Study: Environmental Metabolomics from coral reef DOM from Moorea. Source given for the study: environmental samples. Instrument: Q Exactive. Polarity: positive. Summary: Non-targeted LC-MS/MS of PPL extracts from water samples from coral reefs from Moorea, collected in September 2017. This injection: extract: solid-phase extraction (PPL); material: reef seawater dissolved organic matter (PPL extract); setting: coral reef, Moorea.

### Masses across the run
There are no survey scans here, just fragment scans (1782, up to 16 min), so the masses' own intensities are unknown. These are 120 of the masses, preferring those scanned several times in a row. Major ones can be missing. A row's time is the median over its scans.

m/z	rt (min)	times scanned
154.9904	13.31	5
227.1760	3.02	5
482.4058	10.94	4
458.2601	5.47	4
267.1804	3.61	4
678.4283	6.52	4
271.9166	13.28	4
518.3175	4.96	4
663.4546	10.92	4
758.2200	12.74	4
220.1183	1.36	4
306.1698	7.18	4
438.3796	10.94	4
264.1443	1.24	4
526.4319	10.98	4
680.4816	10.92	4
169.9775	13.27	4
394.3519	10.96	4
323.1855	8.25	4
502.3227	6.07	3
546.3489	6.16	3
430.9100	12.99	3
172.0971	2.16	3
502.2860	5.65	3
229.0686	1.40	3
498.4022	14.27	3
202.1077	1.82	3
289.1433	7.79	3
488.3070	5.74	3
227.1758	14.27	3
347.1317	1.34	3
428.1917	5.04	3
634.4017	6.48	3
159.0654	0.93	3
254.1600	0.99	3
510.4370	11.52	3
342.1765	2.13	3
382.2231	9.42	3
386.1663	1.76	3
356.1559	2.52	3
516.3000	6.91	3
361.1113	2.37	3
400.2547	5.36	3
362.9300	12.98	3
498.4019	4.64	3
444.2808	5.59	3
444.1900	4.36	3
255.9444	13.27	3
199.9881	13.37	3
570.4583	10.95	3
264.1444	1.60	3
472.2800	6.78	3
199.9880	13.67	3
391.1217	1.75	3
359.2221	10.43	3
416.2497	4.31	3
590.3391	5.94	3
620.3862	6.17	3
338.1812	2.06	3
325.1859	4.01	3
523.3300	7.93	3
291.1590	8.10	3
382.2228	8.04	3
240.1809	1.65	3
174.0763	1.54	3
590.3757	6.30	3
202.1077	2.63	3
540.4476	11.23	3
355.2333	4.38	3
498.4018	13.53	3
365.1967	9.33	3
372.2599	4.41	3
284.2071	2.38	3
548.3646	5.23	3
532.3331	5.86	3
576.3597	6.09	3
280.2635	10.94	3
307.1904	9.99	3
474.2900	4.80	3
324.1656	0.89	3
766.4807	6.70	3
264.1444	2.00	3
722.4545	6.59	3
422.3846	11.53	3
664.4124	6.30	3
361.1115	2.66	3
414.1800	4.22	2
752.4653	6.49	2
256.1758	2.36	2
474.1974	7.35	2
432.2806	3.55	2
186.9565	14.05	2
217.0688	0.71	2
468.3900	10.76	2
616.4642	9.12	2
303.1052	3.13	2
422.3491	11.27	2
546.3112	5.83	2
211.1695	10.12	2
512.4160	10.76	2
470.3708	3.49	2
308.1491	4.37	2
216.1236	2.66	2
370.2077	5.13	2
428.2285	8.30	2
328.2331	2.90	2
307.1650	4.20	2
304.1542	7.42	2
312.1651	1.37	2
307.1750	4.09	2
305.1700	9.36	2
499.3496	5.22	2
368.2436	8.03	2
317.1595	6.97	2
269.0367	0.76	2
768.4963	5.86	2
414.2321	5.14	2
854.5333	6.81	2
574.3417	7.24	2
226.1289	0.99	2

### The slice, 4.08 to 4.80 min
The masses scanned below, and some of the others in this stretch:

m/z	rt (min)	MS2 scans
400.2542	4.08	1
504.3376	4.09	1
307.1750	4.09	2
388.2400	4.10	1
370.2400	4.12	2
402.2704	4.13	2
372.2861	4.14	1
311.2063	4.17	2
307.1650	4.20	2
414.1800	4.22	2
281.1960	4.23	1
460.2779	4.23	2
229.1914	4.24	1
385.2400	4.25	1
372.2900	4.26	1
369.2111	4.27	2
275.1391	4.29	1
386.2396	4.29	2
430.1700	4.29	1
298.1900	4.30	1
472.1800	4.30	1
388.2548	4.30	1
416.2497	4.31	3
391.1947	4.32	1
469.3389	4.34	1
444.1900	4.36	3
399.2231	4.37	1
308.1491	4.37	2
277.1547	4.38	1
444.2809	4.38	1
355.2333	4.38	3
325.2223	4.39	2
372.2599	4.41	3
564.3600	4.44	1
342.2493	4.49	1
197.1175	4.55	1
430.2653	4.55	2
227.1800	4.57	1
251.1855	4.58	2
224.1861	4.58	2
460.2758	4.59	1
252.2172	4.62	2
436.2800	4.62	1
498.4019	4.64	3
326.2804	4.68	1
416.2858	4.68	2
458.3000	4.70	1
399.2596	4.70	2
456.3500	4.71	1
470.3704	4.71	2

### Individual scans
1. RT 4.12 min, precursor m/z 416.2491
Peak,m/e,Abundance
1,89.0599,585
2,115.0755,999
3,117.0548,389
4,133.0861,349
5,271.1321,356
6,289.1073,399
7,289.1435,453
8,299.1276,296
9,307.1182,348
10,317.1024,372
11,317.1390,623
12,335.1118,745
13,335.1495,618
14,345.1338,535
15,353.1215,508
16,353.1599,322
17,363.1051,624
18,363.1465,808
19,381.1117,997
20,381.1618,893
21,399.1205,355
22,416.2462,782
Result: Low-mass fragments fit 133.0861 C6H13O3+, 117.0548 C5H9O3+, 115.0755 C6H11O2+, 89.0599 C4H9O2+. Commonly read as 133.0861 (polyethylene glycol unit), 89.0599 (polyethylene glycol unit), though other structures fit. No confident formula. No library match.

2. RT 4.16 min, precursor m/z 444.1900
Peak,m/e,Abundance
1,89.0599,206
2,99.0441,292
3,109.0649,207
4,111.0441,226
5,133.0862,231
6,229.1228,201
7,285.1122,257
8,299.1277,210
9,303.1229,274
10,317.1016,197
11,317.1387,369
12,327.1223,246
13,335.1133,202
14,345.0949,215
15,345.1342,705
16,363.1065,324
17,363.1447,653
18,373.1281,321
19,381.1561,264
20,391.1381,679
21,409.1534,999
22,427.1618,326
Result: Losses from the precursor: H2O + NH3 to 409.1534. Low-mass fragments fit 133.0862 C6H13O3+, 111.0441 C6H7O2+, 109.0649 C7H9O+, 99.0441 C5H7O2+, 89.0599 C4H9O2+. Commonly read as 133.0862 (polyethylene glycol unit), 89.0599 (polyethylene glycol unit), though other structures fit. No confident formula. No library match.

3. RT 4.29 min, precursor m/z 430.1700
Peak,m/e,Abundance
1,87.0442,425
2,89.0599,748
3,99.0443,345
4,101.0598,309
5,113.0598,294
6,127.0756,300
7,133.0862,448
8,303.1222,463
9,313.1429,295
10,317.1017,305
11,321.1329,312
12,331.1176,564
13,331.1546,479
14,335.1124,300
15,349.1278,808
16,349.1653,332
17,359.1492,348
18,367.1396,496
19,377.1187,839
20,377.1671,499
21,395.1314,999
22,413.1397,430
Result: The ion is C19H28NO10+.
Annotated peaks:
87.0442 C4H7O2+
89.0599 C4H9O2+
99.0443 C5H7O2+
101.0598 C5H9O2+
113.0598 C6H9O2+
127.0756 C7H11O2+
133.0862 C6H13O3+
303.1222 C17H19O5+
317.1017 C17H17O6+
321.1329 C17H21O6+
331.1176 C18H19O6+
335.1124 C17H19O7+
349.1278 C18H21O7+
367.1396 C18H23O8+ loss of CH5NO2

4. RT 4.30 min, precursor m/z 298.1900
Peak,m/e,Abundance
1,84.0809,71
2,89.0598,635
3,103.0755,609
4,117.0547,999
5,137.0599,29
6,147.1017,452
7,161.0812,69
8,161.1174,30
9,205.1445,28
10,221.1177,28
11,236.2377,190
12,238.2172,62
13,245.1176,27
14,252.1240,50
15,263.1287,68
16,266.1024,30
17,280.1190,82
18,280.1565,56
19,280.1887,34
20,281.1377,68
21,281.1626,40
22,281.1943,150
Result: Low-mass fragments fit 147.1017 C7H15O3+, 103.0755 C5H11O2+, 89.0598 C4H9O2+, 84.0809 C5H10N+. Commonly read as 89.0598 (polyethylene glycol unit), though other structures fit. No confident formula. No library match.

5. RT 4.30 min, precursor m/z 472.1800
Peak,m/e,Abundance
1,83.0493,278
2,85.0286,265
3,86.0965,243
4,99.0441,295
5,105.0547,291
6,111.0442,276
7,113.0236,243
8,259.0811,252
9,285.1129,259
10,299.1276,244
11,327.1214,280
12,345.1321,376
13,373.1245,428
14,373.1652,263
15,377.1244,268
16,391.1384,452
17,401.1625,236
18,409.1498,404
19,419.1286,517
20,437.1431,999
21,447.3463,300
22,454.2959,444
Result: Tentative composition C21H30NO11+. This scan alone may not settle the call.
Annotated peaks:
83.0493 C5H7O+
85.0286 C4H5O2+
99.0441 C5H7O2+
105.0547 C4H9O3+
111.0442 C6H7O2+
113.0236 C5H5O3+
259.0811 C11H15O7+
299.1276 C18H19O4+
377.1244 C19H21O8+
391.1384 C20H23O8+
409.1498 C20H25O9+ loss of CH5NO2

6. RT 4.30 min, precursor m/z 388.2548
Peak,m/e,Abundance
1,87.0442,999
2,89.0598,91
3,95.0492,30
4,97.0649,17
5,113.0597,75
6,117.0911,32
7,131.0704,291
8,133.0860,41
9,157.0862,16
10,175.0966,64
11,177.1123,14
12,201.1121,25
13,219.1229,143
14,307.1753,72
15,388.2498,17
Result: Tentatively Octaethylene glycol, OCCOCCOCCOCCOCCOCCOCCOCCO (C16H34O9, [M+NH4]+).
Structure candidates for C16H34O9 [M+NH4]+, most likely first:
Octaethylene glycol, OCCOCCOCCOCCOCCOCCOCCOCCO, p=0.59
none of these, p=0.41
Annotated peaks:
87.0442 C4H7O2+
89.0598 C4H9O2+
113.0597 C6H9O2+
131.0704 C6H11O3+
133.0860 C6H13O3+
175.0966 C8H15O4+
307.1753 C14H27O7+

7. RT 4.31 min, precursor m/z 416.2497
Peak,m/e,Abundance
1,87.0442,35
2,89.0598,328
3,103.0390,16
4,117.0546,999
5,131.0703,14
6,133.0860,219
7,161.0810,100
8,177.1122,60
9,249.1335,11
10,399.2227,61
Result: [M+NH4]+ of C17H34O10; a weak lead is COC(=O)COCCOCCOCCOCCOCCOCCOCCO or something close to it.
Structure candidates for C17H34O10 [M+NH4]+, most likely first:
COC(=O)COCCOCCOCCOCCOCCOCCOCCO, p=0.38
none of these, p=0.62
Annotated peaks:
89.0598 C4H9O2+
117.0546 C5H9O3+
133.0860 C6H13O3+
161.0810 C7H13O4+
177.1122 C8H17O4+
399.2227 C17H35O10+ loss of NH3

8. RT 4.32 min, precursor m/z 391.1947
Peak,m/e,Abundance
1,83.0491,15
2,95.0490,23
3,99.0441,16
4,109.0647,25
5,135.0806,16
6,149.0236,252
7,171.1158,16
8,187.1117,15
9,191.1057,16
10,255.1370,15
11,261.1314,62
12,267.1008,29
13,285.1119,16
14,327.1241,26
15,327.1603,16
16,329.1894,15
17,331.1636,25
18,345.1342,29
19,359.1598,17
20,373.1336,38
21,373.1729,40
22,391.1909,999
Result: Low-mass fragments fit 135.0806 C9H11O+, 109.0647 C7H9O+, 99.0441 C5H7O2+, 95.0490 C6H7O+, 83.0491 C5H7O+. No confident formula. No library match.

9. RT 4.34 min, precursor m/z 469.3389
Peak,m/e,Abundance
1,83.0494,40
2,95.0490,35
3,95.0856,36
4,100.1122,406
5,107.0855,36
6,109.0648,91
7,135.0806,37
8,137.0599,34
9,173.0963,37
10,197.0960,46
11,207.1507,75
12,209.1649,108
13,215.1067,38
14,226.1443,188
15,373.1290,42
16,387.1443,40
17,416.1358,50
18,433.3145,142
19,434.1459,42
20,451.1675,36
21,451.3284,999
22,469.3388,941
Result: Tentative composition C24H45N4O5+.
Annotated peaks:
100.1122 C6H14N+
109.0648 C7H9O+
197.0960 C14H13O+
209.1649 C12H21N2O+
226.1443 C12H20NO3+
451.3284 C24H43N4O4+ loss of H2O
469.3388 C24H45N4O5+ precursor

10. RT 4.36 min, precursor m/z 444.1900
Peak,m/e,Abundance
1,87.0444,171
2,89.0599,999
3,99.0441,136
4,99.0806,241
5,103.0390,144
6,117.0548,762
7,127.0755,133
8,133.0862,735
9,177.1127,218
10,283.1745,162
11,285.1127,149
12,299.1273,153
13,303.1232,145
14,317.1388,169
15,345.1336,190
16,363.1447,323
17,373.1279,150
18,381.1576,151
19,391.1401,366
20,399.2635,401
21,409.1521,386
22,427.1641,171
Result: Losses from the precursor: NH3 to 427.1641, H2O + NH3 to 409.1521. Tentative formulas, best first: C19H31N3O7P+, score 0.74; C20H31ClN3O6+, score 0.17. If right, neutral C19H30N3O7P, [M+H]+. If C19H31N3O7P+: fragments: 427.1641 C19H28N2O7P+, 409.1521 C19H26N2O6P+, 381.1576 C18H26N2O5P+, 299.1273 C18H19O4+, 285.1127 C17H17O4+, 177.1127 C8H17O4+, 133.0862 C6H13O3+, 127.0755 C7H11O2+, 117.0548 C5H9O3+, 103.0390 C4H7O3+, 99.0806 C6H11O+, 99.0441 C5H7O2+, 89.0599 C4H9O2+, 87.0444 C4H7O2+. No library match.

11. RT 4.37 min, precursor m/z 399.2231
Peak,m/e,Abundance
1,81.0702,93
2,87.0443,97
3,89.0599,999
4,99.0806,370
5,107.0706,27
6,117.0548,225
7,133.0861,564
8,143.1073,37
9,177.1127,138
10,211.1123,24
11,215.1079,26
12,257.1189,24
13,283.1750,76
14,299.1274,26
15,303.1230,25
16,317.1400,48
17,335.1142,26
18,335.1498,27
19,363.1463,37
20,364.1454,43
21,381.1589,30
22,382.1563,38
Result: Elutes with scan 7, and together they fit one molecule, C17H34O10, as [M+NH4]+ there and [M+H]+ here. So this ion is probably C17H35O10+.
Structure candidates for C17H34O10 [M+H]+, most likely first:
O=COCCOCCOCCOCCOCCOCCOCCOCCO (in silico), p=0.15
O=C(O)CCOCCOCCOCCOCCOCCOCCOCCO, p=0.07
none of these, p=0.78
Annotated peaks:
81.0702 C6H9+
87.0443 C4H7O2+
89.0599 C4H9O2+
99.0806 C6H11O+
117.0548 C5H9O3+
133.0861 C6H13O3+
177.1127 C8H17O4+
283.1750 C12H27O7+

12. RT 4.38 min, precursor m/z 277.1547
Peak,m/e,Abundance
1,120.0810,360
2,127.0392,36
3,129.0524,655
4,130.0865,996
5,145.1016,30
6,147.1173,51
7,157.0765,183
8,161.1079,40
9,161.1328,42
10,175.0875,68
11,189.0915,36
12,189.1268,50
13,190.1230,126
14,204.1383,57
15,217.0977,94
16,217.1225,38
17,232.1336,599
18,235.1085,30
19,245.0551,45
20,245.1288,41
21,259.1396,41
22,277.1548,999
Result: Tentative composition C15H21N2O3+.
Annotated peaks:
120.0810 C8H10N+
130.0865 C6H12NO2+
147.1173 C11H15+
157.0765 C10H9N2+
161.1328 C12H17+
175.0875 C10H11N2O+
189.1268 C13H17O+ loss of C2H4N2O2
190.1230 C12H16NO+ loss of C3H5NO2
204.1383 C13H18NO+ loss of C2H3NO2
217.0977 C12H13N2O2+ loss of C3H8O
232.1336 C14H18NO2+ loss of CH3NO
245.1288 C14H17N2O2+ loss of CH4O
277.1548 C15H21N2O3+ precursor

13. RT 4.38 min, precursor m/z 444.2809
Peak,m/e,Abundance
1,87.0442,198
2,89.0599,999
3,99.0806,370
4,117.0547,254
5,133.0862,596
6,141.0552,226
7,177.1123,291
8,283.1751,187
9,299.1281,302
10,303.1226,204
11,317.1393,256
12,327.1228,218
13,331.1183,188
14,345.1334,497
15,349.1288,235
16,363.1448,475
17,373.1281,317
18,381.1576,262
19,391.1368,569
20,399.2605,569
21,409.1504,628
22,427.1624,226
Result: C19H42NO10+; most likely C19H38O10 as [M+NH4]+. No structure assigned. Much of the strong signal is not assigned to this ion.

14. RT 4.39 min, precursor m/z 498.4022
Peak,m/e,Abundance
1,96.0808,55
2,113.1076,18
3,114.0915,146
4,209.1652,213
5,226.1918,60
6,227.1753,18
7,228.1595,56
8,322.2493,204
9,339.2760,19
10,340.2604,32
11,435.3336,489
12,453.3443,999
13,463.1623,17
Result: Losses from the precursor: C2H7N to 453.3443. Low-mass fragments fit 114.0915 C6H12NO+, 96.0808 C6H10N+. No confident formula. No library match.

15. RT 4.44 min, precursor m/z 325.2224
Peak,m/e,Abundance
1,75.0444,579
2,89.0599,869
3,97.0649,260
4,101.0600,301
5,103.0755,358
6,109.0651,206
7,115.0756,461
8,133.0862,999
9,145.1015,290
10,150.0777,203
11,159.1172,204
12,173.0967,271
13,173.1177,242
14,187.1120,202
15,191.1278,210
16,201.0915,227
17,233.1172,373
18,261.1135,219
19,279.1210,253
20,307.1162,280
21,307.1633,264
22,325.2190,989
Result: Low-mass fragments fit 133.0862 C6H13O3+, 115.0756 C6H11O2+, 109.0651 C7H9O+, 103.0755 C5H11O2+, 101.0600 C5H9O2+, 97.0649 C6H9O+, 89.0599 C4H9O2+, 75.0444 C3H7O2+. Commonly read as 133.0862 (polyethylene glycol unit), 89.0599 (polyethylene glycol unit), though other structures fit. Tentative formulas, best first: C15H33O7+, score 0.48. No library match.

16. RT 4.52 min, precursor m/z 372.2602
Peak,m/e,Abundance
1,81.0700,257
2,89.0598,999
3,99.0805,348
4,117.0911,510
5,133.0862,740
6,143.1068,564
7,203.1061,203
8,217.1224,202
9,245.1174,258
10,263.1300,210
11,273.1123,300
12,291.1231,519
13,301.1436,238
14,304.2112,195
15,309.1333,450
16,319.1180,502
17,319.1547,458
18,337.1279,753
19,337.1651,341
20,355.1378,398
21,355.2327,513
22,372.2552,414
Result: C16H38NO8+; most likely C16H34O8 as [M+NH4]+. No structure assigned. This scan alone may not settle the call.
Annotated peaks:
81.0700 C6H9+
89.0598 C4H9O2+
99.0805 C6H11O+
117.0911 C6H13O2+
133.0862 C6H13O3+
143.1068 C8H15O2+
203.1061 C13H15O2+
304.2112 C15H30NO5+
355.2327 C16H35O8+ loss of NH3
372.2552 C16H38NO8+ precursor

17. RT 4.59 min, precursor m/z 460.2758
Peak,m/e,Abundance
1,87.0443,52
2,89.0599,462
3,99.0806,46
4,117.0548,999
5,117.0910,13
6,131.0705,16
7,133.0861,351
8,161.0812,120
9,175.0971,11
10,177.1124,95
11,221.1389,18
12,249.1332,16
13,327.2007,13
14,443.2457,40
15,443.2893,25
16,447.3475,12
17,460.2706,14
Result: Likely COC(=O)COCCOCCOCCOCCOCCOCCOCCOCCO (C19H38O11, [M+NH4]+).
Structure candidates for C19H38O11 [M+NH4]+, most likely first:
COC(=O)COCCOCCOCCOCCOCCOCCOCCOCCO, p=0.74
O=C(O)CCOCCOCCOCCOCCOCCOCCOCCOCCO, p=0.05
none of these, p=0.21
Annotated peaks:
87.0443 C4H7O2+
89.0599 C4H9O2+ (*CCOCCO)
99.0806 C6H11O+
117.0548 C5H9O3+
133.0861 C6H13O3+ (*CCOCCOCCO)
161.0812 C7H13O4+
177.1124 C8H17O4+ (*CCOCCOCCOCCO)
460.2706 C19H42NO11+ precursor

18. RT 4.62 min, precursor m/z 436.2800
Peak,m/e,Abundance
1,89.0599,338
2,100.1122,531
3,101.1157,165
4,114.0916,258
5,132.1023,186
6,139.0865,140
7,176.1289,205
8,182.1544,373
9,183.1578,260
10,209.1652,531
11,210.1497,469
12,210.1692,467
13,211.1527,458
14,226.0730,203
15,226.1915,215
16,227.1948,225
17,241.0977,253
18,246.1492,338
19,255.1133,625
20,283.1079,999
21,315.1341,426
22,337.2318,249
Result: Low-mass fragments fit 139.0865 C7H11N2O+, 132.1023 C6H14NO2+, 114.0916 C6H12NO+, 100.1122 C6H14N+, 89.0599 C4H9O2+. Commonly read as 89.0599 (polyethylene glycol unit), though other structures fit. No confident formula. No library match.

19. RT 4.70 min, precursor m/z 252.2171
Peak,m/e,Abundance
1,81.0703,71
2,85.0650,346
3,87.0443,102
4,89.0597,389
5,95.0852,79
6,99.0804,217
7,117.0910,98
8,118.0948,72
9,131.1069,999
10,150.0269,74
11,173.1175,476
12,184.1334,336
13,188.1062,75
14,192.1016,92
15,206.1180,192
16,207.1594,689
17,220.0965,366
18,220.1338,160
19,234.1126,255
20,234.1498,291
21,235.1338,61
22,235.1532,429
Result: Tentative composition C12H30NO4+.
Annotated peaks:
81.0703 C6H9+
85.0650 C5H9O+
87.0443 C4H7O2+
89.0597 C4H9O2+
95.0852 C7H11+
99.0804 C6H11O+
117.0910 C6H13O2+
131.1069 C7H15O2+
207.1594 C10H23O4+ loss of C2H7N

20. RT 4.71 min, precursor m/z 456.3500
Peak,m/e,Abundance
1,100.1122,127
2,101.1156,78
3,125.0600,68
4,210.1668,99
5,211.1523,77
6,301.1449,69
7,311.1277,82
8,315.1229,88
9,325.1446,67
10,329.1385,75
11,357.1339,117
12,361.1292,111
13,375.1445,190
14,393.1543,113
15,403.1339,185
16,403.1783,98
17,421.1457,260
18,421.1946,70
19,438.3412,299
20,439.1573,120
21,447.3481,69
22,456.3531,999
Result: Low-mass fragments fit 125.0600 C7H9O2+, 100.1122 C6H14N+. No confident formula. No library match.

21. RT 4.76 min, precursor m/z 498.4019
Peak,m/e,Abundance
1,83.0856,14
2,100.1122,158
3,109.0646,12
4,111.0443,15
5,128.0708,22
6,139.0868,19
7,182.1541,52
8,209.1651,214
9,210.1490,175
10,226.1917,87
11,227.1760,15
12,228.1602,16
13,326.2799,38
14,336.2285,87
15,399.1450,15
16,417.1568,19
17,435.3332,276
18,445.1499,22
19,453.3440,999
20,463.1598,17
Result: Losses from the precursor: C2H7N to 453.3440. Low-mass fragments fit 100.1122 C6H14N+. No confident formula. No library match.

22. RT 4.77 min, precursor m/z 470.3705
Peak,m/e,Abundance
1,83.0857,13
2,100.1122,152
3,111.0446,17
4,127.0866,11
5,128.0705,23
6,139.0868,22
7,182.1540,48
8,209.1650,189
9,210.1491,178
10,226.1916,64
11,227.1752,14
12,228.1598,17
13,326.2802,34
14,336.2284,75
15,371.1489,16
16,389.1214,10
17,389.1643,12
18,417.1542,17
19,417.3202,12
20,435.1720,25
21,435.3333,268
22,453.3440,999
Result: Tentatively O=C1CCCCC(=O)NCCCCCCNC(=O)CCCCC(=O)NCCCCCCN1 (C24H44N4O4, [M+NH4]+). Likely class: Lactams.
Structure candidates for C24H44N4O4 [M+NH4]+, most likely first:
O=C1CCCCC(=O)NCCCCCCNC(=O)CCCCC(=O)NCCCCCCN1, p=0.68
none of these, p=0.32
Annotated peaks:
100.1122 C6H14N+
182.1540 C11H20NO+
209.1650 C12H21N2O+
210.1491 C12H20NO2+
226.1916 C12H24N3O+
435.3333 C24H43N4O3+ loss of H2O + NH3
453.3440 C24H45N4O4+ loss of NH3

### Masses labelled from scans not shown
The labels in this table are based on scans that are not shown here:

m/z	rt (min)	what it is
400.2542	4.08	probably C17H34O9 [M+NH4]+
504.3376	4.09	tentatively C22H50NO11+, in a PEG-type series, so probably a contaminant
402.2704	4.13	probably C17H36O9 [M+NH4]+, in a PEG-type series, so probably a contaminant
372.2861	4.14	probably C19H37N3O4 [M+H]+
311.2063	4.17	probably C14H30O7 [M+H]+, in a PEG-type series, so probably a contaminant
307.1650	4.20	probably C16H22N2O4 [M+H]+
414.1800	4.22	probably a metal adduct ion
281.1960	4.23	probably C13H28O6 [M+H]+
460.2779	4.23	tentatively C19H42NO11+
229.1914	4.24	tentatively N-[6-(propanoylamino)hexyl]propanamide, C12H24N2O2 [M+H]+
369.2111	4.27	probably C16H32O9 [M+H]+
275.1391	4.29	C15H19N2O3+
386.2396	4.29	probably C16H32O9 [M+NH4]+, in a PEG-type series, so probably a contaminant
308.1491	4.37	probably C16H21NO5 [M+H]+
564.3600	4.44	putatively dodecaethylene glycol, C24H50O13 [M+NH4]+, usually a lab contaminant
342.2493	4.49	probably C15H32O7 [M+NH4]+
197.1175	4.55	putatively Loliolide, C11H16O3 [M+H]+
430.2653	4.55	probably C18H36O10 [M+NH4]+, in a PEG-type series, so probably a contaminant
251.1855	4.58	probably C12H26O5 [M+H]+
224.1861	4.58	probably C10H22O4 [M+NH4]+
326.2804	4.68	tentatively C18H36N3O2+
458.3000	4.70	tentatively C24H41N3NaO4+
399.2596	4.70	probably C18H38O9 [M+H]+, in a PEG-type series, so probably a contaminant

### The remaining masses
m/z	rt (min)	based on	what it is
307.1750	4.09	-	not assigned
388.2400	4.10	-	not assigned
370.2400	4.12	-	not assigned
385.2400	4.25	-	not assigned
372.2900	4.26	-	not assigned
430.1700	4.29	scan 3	C19H28NO10+
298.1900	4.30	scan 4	not assigned
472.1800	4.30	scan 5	tentatively C21H30NO11+
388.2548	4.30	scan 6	tentatively Octaethylene glycol, C16H34O9 [M+NH4]+, usually a lab contaminant
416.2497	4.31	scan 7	tentatively COC(=O)COCCOCCOCCOCCOCCOCCOCCO or an isomer, C17H34O10 [M+NH4]+, usually a lab contaminant
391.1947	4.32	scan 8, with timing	probably [M+Na]+ of the molecule that gives 386.2396 (C16H32O9), in a PEG-type series, so probably a contaminant
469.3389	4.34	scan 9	tentatively C24H45N4O5+
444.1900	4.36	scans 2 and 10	not assigned
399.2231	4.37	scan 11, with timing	probably [M+H]+ of the molecule that gives 416.2497 (tentatively COC(=O)COCCOCCOCCOCCOCCOCCOCCO or an isomer), usually a lab contaminant
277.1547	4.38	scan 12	tentatively C15H21N2O3+
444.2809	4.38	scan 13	probably C19H38O10 [M+NH4]+ (the spectrum may be mixed)
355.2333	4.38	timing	probably [M+H]+ of the molecule that gives 372.2599 (C16H34O8), in a PEG-type series, so probably a contaminant
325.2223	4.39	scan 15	not assigned
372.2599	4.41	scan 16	probably C16H34O8 [M+NH4]+, in a PEG-type series, so probably a contaminant
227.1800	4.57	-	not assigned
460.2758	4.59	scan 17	likely COC(=O)COCCOCCOCCOCCOCCOCCOCCOCCO, C19H38O11 [M+NH4]+, usually a lab contaminant
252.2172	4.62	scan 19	tentatively C12H30NO4+
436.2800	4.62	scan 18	not assigned
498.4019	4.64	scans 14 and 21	not assigned
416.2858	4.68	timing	probably [M+NH4]+ of the molecule that gives 399.2596 (C18H38O9), in a PEG-type series, so probably a contaminant
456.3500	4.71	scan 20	not assigned
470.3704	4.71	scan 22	tentatively O=C1CCCCC(=O)NCCCCCCNC(=O)CCCCC(=O)NCCCCCCN1, C24H44N4O4 [M+NH4]+, usually a lab contaminant

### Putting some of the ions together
- At 4.29 min, 2 masses probably come from one molecule, C16H32O9, in a PEG-type series, so probably a contaminant: 386.2396 [M+NH4]+ and 391.1947 [M+Na]+.
- At 4.31 min, 2 masses probably come from one molecule, tentatively COC(=O)COCCOCCOCCOCCOCCOCCOCCO or an isomer (C17H34O10), usually a lab contaminant: 416.2497 [M+NH4]+ and 399.2231 [M+H]+.
- At 4.41 min, 2 masses probably come from one molecule, C16H34O8, in a PEG-type series, so probably a contaminant: 372.2599 [M+NH4]+ and 355.2333 [M+H]+.
- At 4.70 min, 2 masses probably come from one molecule, C18H38O9, in a PEG-type series, so probably a contaminant: 399.2596 [M+H]+ and 416.2858 [M+NH4]+.